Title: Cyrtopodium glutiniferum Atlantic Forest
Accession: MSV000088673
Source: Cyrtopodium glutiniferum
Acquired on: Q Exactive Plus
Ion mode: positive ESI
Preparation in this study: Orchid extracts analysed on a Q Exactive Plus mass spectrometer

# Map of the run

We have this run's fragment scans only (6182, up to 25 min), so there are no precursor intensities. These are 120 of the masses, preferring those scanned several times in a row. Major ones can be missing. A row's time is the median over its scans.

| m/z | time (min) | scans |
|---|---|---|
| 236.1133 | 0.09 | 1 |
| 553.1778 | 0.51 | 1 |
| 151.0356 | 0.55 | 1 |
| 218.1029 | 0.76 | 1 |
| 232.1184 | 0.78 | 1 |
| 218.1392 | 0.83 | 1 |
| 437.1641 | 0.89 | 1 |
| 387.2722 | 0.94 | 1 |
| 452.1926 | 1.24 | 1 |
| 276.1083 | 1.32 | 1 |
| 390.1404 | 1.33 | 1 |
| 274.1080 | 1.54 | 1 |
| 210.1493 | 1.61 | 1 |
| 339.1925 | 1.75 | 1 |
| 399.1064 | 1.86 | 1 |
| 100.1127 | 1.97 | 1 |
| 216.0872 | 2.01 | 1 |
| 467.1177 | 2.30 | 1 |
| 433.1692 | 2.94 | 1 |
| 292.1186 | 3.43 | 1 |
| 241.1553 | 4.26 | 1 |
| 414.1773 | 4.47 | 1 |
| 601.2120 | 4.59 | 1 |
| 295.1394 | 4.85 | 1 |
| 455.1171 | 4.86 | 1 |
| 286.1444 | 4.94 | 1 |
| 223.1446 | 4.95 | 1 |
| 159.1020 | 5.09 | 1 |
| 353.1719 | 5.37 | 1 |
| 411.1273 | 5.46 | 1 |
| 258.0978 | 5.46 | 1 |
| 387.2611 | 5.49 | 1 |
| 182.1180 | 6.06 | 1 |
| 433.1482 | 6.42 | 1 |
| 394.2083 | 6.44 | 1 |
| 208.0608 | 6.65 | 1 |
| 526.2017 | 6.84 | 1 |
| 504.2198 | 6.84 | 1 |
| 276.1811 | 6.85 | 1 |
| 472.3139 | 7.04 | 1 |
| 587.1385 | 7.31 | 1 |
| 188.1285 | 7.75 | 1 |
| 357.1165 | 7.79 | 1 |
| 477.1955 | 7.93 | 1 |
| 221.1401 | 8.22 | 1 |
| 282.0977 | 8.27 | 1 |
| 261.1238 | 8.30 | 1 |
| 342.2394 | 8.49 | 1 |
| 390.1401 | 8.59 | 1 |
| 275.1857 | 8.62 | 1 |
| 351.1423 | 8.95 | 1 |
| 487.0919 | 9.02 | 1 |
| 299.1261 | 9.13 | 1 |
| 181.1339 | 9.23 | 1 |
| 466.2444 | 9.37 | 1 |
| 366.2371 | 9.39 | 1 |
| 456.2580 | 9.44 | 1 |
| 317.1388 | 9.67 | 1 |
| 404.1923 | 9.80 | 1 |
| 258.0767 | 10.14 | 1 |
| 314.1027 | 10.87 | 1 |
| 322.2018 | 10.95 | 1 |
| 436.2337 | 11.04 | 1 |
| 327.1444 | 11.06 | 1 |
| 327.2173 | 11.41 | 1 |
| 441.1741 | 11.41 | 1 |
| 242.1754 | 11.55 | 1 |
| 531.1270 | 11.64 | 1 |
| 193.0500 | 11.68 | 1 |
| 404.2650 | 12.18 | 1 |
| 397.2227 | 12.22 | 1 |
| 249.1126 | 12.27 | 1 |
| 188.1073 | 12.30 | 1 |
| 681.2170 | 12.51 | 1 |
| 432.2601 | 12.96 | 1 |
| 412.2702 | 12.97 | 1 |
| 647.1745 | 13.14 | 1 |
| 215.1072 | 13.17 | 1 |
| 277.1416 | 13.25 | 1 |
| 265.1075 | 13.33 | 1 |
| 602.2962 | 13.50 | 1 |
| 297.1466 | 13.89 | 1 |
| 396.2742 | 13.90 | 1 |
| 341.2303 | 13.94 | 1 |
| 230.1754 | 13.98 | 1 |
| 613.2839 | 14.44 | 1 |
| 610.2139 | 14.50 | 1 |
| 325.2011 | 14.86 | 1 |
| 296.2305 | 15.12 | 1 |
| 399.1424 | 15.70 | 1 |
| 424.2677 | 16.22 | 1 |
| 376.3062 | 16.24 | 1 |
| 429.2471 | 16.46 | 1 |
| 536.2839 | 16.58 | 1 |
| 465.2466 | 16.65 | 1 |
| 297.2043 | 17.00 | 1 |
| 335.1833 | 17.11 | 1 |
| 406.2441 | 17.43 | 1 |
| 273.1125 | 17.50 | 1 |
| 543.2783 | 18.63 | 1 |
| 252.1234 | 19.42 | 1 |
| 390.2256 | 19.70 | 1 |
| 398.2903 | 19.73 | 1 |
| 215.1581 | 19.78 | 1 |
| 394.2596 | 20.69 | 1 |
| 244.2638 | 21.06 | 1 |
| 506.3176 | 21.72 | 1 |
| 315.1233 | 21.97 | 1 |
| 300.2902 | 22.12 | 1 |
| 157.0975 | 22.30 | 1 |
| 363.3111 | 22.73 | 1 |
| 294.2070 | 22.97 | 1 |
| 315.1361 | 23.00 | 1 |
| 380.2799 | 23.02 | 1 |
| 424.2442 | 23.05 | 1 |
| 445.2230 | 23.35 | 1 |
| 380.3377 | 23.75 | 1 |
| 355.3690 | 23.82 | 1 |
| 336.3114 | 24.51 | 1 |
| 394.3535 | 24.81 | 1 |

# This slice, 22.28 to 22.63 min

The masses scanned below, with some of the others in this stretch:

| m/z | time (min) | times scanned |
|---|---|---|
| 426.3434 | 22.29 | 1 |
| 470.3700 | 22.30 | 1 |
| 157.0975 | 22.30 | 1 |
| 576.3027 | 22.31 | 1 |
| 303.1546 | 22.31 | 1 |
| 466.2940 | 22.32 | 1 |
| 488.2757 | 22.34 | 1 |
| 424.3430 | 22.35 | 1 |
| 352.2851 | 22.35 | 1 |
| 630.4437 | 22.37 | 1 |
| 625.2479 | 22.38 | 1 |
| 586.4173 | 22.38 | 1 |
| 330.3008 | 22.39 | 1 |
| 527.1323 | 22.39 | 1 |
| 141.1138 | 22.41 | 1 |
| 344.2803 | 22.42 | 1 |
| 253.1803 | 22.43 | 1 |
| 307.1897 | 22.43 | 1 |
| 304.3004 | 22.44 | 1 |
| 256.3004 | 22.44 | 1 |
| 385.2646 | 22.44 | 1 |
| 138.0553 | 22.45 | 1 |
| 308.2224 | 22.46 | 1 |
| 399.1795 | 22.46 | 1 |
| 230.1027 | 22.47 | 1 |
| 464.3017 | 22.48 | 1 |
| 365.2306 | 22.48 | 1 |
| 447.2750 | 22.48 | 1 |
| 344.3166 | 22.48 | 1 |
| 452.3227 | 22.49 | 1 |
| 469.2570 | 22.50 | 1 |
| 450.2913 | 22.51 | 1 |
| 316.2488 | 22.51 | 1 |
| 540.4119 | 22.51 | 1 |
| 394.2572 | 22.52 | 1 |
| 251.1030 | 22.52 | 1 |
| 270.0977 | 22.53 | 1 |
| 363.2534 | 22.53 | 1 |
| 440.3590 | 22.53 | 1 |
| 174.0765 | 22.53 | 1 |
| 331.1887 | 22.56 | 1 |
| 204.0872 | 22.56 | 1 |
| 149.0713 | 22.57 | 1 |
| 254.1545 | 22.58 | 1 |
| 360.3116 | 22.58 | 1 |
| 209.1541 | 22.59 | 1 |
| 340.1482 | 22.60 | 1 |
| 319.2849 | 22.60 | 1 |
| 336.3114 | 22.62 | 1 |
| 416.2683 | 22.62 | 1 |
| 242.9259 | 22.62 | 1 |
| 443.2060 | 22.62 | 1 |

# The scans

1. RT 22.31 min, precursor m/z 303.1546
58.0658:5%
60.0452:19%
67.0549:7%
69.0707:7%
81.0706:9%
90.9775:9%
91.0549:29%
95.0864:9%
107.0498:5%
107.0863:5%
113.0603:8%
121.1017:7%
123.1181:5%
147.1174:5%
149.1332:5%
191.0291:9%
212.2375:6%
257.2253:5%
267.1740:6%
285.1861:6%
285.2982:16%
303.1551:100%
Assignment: Fragments with one fitting formula: 149.1332 C11H17+, 147.1174 C11H15+, 121.1017 C9H13+, 113.0603 C6H9O2+, 107.0863 C8H11+, 107.0498 C7H7O+, 95.0864 C7H11+, 91.0549 C7H7+, 81.0706 C6H9+, 69.0707 C5H9+, 67.0549 C5H7+, 60.0452 C2H6NO+, 58.0658 C3H8N+.

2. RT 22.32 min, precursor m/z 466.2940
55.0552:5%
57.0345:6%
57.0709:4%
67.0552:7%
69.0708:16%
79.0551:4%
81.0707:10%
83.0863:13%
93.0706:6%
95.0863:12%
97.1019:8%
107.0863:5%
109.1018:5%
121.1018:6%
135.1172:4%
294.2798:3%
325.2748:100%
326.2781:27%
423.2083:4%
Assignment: Level 3: LPE 17:1 | C22H44NO7P | [M+H]+.
Peak assignments:
- 55.0552 C4H7+
- 57.0345 C3H5O+
- 57.0709 C4H9+
- 67.0552 C5H7+
- 69.0708 C5H9+
- 81.0707 C6H9+
- 83.0863 C6H11+
- 93.0706 C7H9+
- 95.0863 C7H11+
- 97.1019 C7H13+
- 107.0863 C8H11+
- 109.1018 C8H13+
- 121.1018 C9H13+
- 325.2748 C20H37O3+

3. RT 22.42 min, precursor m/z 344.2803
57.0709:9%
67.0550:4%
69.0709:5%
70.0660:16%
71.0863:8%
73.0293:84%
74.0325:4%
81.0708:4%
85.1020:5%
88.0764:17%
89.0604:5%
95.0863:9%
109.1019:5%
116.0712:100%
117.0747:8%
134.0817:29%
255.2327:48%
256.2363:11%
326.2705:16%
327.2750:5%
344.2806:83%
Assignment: Ion formula C19H38NO4+; adduct and structure open. Estimated probability 1.00. Likely class: Fatty Acyls.
Peak assignments:
- 57.0709 C4H9+
- 69.0709 C5H9+
- 70.0660 C4H8N+
- 71.0863 C5H11+
- 73.0293 C3H5O2+
- 81.0708 C6H9+
- 85.1020 C6H13+
- 88.0764 C4H10NO+
- 95.0863 C7H11+
- 109.1019 C8H13+
- 116.0712 C5H10NO2+
- 134.0817 C5H12NO3+
- 255.2327 C16H31O2+
- 326.2705 C19H36NO3+
- 344.2806 precursor

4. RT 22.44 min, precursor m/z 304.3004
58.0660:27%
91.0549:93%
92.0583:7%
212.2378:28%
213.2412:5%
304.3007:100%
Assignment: [M]+ of C21H38N: Benzododecinium, CCCCCCCCCCCC[N+](C)(C)Cc1ccccc1, or an isomer much like it. Estimated probability 0.97. Likely class: Benzene and substituted derivatives.
Peak assignments:
- 58.0660 C3H8N+
- 91.0549 C7H7+
- 212.2378 C14H30N+
- 304.3007 precursor

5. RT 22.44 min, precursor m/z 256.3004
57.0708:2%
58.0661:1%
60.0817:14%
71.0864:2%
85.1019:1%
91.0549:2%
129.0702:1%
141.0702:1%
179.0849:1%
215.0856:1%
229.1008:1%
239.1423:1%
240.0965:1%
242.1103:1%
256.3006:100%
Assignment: [M]+ of C17H38N: Trimethyltetradecylammonium, CCCCCCCCCCCCCC[N+](C)(C)C, or an isomer much like it. Estimated probability 0.91. Likely class: Organonitrogen compounds.
Peak assignments:
- 57.0708 C4H9+
- 58.0661 C3H8N+
- 60.0817 C3H10N+
- 71.0864 C5H11+
- 85.1019 C6H13+
- 256.3006 precursor

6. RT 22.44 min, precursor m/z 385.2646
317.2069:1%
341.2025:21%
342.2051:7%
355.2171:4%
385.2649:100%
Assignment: [M]+ of C27H33N2: Brilliant Green Cation, CCN(CC)c1ccc(C(=C2C=CC(=[N+](CC)CC)C=C2)c2ccccc2)cc1. Estimated probability 0.93. Likely class: Benzene and substituted derivatives.
Peak assignments:
- 341.2025 C24H25N2+
- 385.2649 precursor
Candidates for C27H33N2 [M]+, with the chance of each:
- Brilliant Green Cation, CCN(CC)c1ccc(C(=C2C=CC(=[N+](CC)CC)C=C2)c2ccccc2)cc1, p=93%
- none of these, p=7%

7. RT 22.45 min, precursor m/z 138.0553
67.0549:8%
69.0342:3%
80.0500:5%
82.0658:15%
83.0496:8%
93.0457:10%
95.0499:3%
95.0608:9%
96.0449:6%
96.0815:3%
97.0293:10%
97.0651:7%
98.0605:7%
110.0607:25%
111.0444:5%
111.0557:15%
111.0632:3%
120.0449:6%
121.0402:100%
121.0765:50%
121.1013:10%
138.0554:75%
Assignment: Ion formula probably C7H8NO2+. Much of the strong signal is not assigned to this ion.

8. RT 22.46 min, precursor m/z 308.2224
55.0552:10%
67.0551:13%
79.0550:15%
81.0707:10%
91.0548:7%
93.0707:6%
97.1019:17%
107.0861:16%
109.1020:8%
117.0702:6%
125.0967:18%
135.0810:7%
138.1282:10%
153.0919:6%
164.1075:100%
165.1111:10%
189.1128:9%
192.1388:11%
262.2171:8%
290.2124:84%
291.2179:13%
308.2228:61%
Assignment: Ion C18H30NO3+, likely [M+H]+ of C18H29NO3; structure open. Estimated probability 0.98.
Peak assignments:
- 55.0552 C4H7+
- 67.0551 C5H7+
- 79.0550 C6H7+
- 81.0707 C6H9+
- 91.0548 C7H7+
- 93.0707 C7H9+
- 97.1019 C7H13+
- 107.0861 C8H11+
- 109.1020 C8H13+
- 117.0702 C9H9+
- 125.0967 C8H13O+
- 135.0810 C9H11O+
- 138.1282 C9H16N+
- 153.0919 C9H13O2+
- 164.1075 C10H14NO+
- 192.1388 C12H18NO+
- 262.2171 C17H28NO+
- 290.2124 C18H28NO2+
- 308.2228 precursor
Candidates for C18H29NO3 [M+H]+, with the chance of each:
- CCCCCc1ccc(C(=O)CCCCCCCC(=O)O)[nH]1 (in silico), p=19%
- none of these, p=81%

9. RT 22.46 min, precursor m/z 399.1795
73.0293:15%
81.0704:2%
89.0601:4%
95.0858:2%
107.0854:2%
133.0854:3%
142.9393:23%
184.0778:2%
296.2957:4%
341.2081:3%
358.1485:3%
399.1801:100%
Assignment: Fragments with one fitting formula: 95.0858 C7H11+, 89.0601 C4H9O2+, 81.0704 C6H9+, 73.0293 C3H5O2+.

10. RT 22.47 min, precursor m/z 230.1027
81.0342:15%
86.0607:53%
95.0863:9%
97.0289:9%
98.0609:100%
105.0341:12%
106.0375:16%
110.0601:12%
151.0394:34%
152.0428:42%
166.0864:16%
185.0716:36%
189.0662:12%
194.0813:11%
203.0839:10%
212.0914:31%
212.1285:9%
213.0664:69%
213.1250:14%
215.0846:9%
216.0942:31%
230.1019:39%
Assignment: Ion formula probably C10H16NO5+.

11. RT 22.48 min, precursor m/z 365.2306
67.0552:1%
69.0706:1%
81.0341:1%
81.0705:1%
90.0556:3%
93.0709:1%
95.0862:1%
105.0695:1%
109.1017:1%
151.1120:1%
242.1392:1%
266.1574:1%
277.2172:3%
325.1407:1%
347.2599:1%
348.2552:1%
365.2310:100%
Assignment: Ion C19H34NaO5+, likely [M+Na]+ of C19H34O5; structure open. Estimated probability 0.79.
Peak assignments:
- 67.0552 C5H7+
- 69.0706 C5H9+
- 81.0341 C5H5O+
- 81.0705 C6H9+
- 93.0709 C7H9+
- 95.0862 C7H11+
- 105.0695 C8H9+
- 109.1017 C8H13+
- 151.1120 C10H15O+
- 277.2172 C18H29O2+
- 365.2310 precursor

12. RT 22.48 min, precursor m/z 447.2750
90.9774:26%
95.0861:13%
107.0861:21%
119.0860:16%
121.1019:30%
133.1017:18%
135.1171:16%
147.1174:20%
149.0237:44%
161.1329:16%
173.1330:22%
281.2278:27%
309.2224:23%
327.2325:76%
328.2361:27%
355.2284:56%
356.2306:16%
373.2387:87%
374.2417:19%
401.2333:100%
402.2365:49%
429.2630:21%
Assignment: Ion C26H39O6+, likely [M+H]+ of C26H38O6; structure open. Estimated probability 0.81.
Peak assignments:
- 95.0861 C7H11+
- 107.0861 C8H11+
- 119.0860 C9H11+
- 121.1019 C9H13+
- 133.1017 C10H13+
- 135.1171 C10H15+
- 147.1174 C11H15+
- 149.0237 C8H5O3+
- 161.1329 C12H17+
- 173.1330 C13H17+
- 281.2278 C21H29+
- 309.2224 C22H29O+
- 355.2284 C23H31O3+
- 373.2387 C23H33O4+
- 401.2333 C24H33O5+
Candidates for C26H38O6 [M+H]+, with the chance of each:
- CCOC(=O)C1C2CC3C4(C)CCCC(C)(C(=O)O)C4CCC3(C=C2C(C)C)C1C(=O)O, p=10%
- none of these, p=90%

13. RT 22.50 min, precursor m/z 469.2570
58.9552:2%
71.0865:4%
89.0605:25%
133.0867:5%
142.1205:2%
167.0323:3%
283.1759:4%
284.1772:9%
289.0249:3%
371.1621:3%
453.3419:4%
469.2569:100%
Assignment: Elutes with scan 12, and the two masses fit one molecule, C26H38O6, as [M+H]+ there and [M+Na]+ here. That would make the ion C26H38NaO6+.
Peak assignments:
- 71.0865 C5H11+
- 167.0323 C6H8NaO4+
- 469.2569 precursor

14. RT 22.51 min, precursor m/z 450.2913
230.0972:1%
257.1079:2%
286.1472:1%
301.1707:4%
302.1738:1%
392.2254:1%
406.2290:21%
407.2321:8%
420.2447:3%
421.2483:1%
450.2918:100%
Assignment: Ion formula probably C31H36N3+. Estimated probability 0.85.
Peak assignments:
- 257.1079 C18H13N2+
- 301.1707 C21H21N2+
- 406.2290 C28H28N3+
- 420.2447 C29H30N3+
- 450.2918 precursor

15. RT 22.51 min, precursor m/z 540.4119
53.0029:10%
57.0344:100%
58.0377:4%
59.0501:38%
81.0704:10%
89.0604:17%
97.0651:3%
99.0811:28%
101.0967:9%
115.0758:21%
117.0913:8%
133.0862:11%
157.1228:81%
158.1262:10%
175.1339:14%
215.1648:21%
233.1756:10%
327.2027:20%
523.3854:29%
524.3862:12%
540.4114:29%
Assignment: Ion C27H58NO9+, likely [M+NH4]+ of C27H54O9; structure open. Estimated probability 0.82.
Peak assignments:
- 53.0029 C3HO+
- 57.0344 C3H5O+
- 59.0501 C3H7O+
- 81.0704 C6H9+
- 89.0604 C4H9O2+
- 99.0811 C6H11O+
- 101.0967 C6H13O+
- 115.0758 C6H11O2+
- 117.0913 C6H13O2+
- 133.0862 C6H13O3+
- 157.1228 C9H17O2+
- 175.1339 C9H19O3+
- 215.1648 C12H23O3+
- 233.1756 C12H25O4+
- 327.2027 C14H31O8+
- 523.3854 C27H55O9+
- 540.4114 precursor
Candidates for C27H54O9 [M+NH4]+, with the chance of each:
- C=CCOCC(C)OCC(C)OCC(C)OCC(C)OCC(C)OCC(C)OCC(C)OCC(C)O (in silico), p=9%
- C=CCOC(C)COC(C)COC(C)COC(C)COC(C)COC(C)COC(C)COC(C)CO (in silico), p=6%
- CCC(C)(C)C(=O)OCCCOCCCOCCCOCCCOCCCOCCCOCCCO, p=4%
- none of these, p=81%

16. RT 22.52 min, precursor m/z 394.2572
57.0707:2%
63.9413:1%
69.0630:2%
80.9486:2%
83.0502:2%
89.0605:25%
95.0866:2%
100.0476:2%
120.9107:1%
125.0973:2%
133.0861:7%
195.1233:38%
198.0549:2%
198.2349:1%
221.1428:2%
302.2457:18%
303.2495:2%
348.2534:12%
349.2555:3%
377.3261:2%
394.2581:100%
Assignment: Ion formula probably C20H37NNaO5+. Estimated probability 0.51.
Peak assignments:
- 57.0707 C4H9+
- 83.0502 C5H7O+
- 95.0866 C7H11+
- 125.0973 C8H13O+
- 195.1233 C8H19O5+
- 348.2534 C19H35NNaO3+
- 394.2581 precursor

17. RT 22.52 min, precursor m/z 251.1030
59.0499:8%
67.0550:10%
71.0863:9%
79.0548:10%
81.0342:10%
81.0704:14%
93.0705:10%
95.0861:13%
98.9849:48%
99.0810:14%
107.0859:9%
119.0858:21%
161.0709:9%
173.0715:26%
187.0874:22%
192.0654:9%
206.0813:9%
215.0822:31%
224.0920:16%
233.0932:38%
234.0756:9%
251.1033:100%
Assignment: Ion formula probably C12H15N2O4+. Estimated probability 0.55.
Peak assignments:
- 59.0499 C3H7O+
- 67.0550 C5H7+
- 71.0863 C5H11+
- 79.0548 C6H7+
- 81.0342 C5H5O+
- 81.0704 C6H9+
- 93.0705 C7H9+
- 95.0861 C7H11+
- 99.0810 C6H11O+
- 107.0859 C8H11+
- 119.0858 C9H11+
- 161.0709 C9H9N2O+
- 173.0715 C10H9N2O+
- 187.0874 C11H11N2O+
- 215.0822 C12H11N2O2+
- 224.0920 C11H14NO4+
- 233.0932 C12H13N2O3+
- 251.1033 precursor
Candidates for C12H14N2O4 [M+H]+, with the chance of each:
- 2-(furan-2-yl)-5-(2S,3S,4-trihydroxybutyl)pyrazine, OCC(O)C(O)Cc1cnc(-c2ccco2)cn1, p=10%
- 2-(furan-2-yl)-6-(2S,3S,4-trihydroxybutyl)pyrazine, OCC(O)C(O)Cc1cncc(-c2ccco2)n1, p=10%
- none of these, p=80%

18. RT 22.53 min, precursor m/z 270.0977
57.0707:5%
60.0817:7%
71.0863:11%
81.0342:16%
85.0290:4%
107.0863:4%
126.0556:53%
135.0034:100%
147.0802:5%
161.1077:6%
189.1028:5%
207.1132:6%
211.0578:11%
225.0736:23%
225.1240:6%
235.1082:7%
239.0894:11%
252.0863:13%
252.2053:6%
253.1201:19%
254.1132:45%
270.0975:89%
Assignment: Ion formula probably C12H16NO6+. The call may need more than this one scan.

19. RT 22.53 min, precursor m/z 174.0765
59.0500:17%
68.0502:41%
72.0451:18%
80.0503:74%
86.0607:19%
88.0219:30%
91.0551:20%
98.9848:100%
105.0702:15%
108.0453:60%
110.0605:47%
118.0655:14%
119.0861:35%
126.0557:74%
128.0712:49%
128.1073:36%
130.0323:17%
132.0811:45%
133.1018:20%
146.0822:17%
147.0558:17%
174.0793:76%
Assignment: Ion formula probably C7H12NO4+. Estimated probability 0.76.
Peak assignments:
- 59.0500 C3H7O+
- 68.0502 C4H6N+
- 72.0451 C3H6NO+
- 80.0503 C5H6N+
- 86.0607 C4H8NO+
- 108.0453 C6H6NO+
- 110.0605 C6H8NO+
- 126.0557 C6H8NO2+
- 128.0712 C6H10NO2+
- 146.0822 C6H12NO3+

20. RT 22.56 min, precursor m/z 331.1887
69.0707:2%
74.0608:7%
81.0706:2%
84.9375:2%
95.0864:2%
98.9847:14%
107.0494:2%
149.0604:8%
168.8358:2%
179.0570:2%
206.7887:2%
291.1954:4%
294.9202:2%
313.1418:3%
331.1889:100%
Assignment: Ion C18H28NaO4+, likely [M+Na]+ of C18H28O4; structure open. A better scan would help confirm this. Estimated probability 0.72.
Peak assignments:
- 69.0707 C5H9+
- 81.0706 C6H9+
- 95.0864 C7H11+
- 107.0494 C7H7O+
- 149.0604 C9H9O2+
- 331.1889 precursor
Candidates for C18H28O4 [M+Na]+, with the chance of each:
- 5-O-Methylembelin, CCCCCCCCCCCC1=C(O)C(=O)C=C(OC)C1=O, p=24%
- none of these, p=76%

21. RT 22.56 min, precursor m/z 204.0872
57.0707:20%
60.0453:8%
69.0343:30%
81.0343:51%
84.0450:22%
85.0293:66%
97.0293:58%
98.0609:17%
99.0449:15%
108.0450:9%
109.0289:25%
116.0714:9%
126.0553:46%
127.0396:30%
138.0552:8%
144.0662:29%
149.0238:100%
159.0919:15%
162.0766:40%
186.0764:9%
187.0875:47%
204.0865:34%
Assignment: Ion formula C8H14NO5+; adduct and structure open. Estimated probability 0.99.
Peak assignments:
- 57.0707 C4H9+
- 60.0453 C2H6NO+
- 69.0343 C4H5O+
- 81.0343 C5H5O+
- 84.0450 C4H6NO+
- 85.0293 C4H5O2+
- 97.0293 C5H5O2+
- 98.0609 C5H8NO+
- 99.0449 C5H7O2+
- 108.0450 C6H6NO+
- 109.0289 C6H5O2+
- 116.0714 C5H10NO2+
- 126.0553 C6H8NO2+
- 127.0396 C6H7O3+
- 138.0552 C7H8NO2+
- 144.0662 C6H10NO3+
- 162.0766 C6H12NO4+
- 186.0764 C8H12NO4+
- 204.0865 precursor

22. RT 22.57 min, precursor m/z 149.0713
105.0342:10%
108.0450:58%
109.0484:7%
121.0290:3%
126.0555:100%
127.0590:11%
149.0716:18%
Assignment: Ion formula probably C8H9N2O+. Much of the strong signal is not assigned to this ion.

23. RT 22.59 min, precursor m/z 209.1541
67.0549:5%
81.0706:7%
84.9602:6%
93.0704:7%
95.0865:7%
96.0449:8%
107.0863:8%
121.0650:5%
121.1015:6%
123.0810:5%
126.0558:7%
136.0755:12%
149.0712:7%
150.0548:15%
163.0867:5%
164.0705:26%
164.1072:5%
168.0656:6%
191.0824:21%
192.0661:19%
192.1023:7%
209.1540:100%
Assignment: Fragments with one fitting formula: 123.0810 C8H11O+, 121.1015 C9H13+, 121.0650 C8H9O+, 107.0863 C8H11+, 95.0865 C7H11+, 93.0704 C7H9+, 81.0706 C6H9+, 67.0549 C5H7+.

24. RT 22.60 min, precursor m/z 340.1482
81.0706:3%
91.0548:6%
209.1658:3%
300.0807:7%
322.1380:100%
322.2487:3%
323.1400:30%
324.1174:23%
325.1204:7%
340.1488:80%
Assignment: Precursor loses H2O to 322.1380. Fragments with one fitting formula: 91.0548 C7H7+.

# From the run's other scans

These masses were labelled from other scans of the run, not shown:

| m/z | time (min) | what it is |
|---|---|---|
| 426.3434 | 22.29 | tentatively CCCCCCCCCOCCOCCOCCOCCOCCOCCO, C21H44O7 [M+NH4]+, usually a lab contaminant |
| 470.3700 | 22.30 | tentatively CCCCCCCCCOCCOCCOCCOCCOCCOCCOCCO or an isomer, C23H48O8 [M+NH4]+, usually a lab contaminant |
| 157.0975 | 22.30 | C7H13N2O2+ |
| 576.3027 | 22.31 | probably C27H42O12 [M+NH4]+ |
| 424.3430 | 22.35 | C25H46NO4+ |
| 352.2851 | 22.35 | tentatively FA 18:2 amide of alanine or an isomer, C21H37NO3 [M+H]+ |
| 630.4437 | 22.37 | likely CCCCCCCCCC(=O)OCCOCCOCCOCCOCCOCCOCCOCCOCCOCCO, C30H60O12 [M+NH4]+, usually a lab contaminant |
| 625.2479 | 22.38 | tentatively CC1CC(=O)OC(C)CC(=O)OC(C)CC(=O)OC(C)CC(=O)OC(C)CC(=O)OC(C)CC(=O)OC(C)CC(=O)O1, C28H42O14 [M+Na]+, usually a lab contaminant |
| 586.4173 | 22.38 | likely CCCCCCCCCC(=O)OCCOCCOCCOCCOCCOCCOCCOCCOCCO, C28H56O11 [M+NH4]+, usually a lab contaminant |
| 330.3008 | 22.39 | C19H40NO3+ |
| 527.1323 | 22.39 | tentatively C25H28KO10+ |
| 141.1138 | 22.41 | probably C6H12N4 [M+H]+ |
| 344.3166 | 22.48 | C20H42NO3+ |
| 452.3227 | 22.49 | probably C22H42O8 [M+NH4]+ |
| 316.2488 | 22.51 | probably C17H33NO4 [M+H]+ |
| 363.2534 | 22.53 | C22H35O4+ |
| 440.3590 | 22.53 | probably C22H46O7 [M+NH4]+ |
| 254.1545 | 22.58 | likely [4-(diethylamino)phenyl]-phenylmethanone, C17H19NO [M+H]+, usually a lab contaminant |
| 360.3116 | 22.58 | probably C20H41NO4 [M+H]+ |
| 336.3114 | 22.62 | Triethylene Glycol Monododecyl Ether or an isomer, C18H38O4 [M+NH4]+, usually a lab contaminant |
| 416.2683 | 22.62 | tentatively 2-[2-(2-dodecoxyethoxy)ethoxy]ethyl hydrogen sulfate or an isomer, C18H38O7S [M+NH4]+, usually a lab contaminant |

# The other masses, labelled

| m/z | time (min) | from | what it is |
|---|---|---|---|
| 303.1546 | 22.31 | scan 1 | unknown |
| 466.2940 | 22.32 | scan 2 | LPE 17:1, C22H44NO7P [M+H]+ |
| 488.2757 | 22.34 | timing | probably [M+Na]+ of the molecule that gives 466.2940 (LPE 17:1) |
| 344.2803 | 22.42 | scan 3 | C19H38NO4+ |
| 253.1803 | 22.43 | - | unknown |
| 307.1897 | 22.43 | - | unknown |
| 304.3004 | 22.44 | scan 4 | Benzododecinium or an isomer, C21H38N [M]+, usually a lab contaminant |
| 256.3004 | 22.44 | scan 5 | Trimethyltetradecylammonium or an isomer, C17H38N [M]+, usually a lab contaminant |
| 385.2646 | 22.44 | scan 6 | Brilliant Green Cation, C27H33N2 [M]+, usually a lab contaminant |
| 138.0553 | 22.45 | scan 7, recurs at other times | tentatively C7H8NO2+ (the spectrum may be mixed) (perhaps background, or a peak's tail) |
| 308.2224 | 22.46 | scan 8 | probably C18H29NO3 [M+H]+ |
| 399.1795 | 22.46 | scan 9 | unknown |
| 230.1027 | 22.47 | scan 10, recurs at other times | tentatively C10H16NO5+ (perhaps background, or a peak's tail) |
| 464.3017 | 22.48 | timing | probably [M+NH4]+ of the molecule that gives 447.2750 (C26H38O6) |
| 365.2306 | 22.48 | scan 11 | probably C19H34O5 [M+Na]+ |
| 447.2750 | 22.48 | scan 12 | probably C26H38O6 [M+H]+ |
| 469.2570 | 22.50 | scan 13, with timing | probably [M+Na]+ of the molecule that gives 447.2750 (C26H38O6) |
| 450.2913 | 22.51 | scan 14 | tentatively C31H36N3+ |
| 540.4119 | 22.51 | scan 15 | probably C27H54O9 [M+NH4]+ |
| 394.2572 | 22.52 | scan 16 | tentatively C20H37NNaO5+ |
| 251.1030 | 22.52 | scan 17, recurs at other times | tentatively C12H15N2O4+ (perhaps background, or a peak's tail) |
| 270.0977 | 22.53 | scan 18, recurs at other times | tentatively C12H16NO6+ (perhaps background, or a peak's tail) |
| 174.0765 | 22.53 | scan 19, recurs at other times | tentatively C7H12NO4+ (perhaps background, or a peak's tail) |
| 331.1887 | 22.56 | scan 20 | probably C18H28O4 [M+Na]+ |
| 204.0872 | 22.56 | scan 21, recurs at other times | C8H14NO5+ (perhaps background, or a peak's tail) |
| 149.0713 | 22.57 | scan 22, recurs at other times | tentatively C8H9N2O+ (the spectrum may be mixed) (perhaps background, or a peak's tail) |
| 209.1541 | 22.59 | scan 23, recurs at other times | unknown (perhaps background, or a peak's tail) |
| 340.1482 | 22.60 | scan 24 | unknown |
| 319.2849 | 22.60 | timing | probably [M+H]+ of the molecule that gives 336.3114 (Triethylene Glycol Monododecyl Ether or an isomer), usually a lab contaminant |
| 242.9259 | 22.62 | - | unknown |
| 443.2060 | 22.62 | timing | probably [M+2Na-H]+ of the molecule that gives 416.2683 (C18H38O7S), usually a lab contaminant |

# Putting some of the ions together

- At 22.32 min, 2 masses probably come from one molecule, LPE 17:1 (C22H44NO7P): 466.2940 [M+H]+ and 488.2757 [M+Na]+.
- At 22.48 min, 3 masses probably come from one molecule, C26H38O6: 447.2750 [M+H]+, 469.2570 [M+Na]+ and 464.3017 [M+NH4]+.
- At 22.62 min, 2 masses probably come from one molecule, Triethylene Glycol Monododecyl Ether or an isomer (C18H38O4), usually a lab contaminant: 336.3114 [M+NH4]+ and 319.2849 [M+H]+.
- At 22.62 min, 2 masses probably come from one molecule, tentatively 2-[2-(2-dodecoxyethoxy)ethoxy]ethyl hydrogen sulfate or an isomer (C18H38O7S), usually a lab contaminant: 416.2683 [M+NH4]+ and 443.2060 [M+2Na-H]+.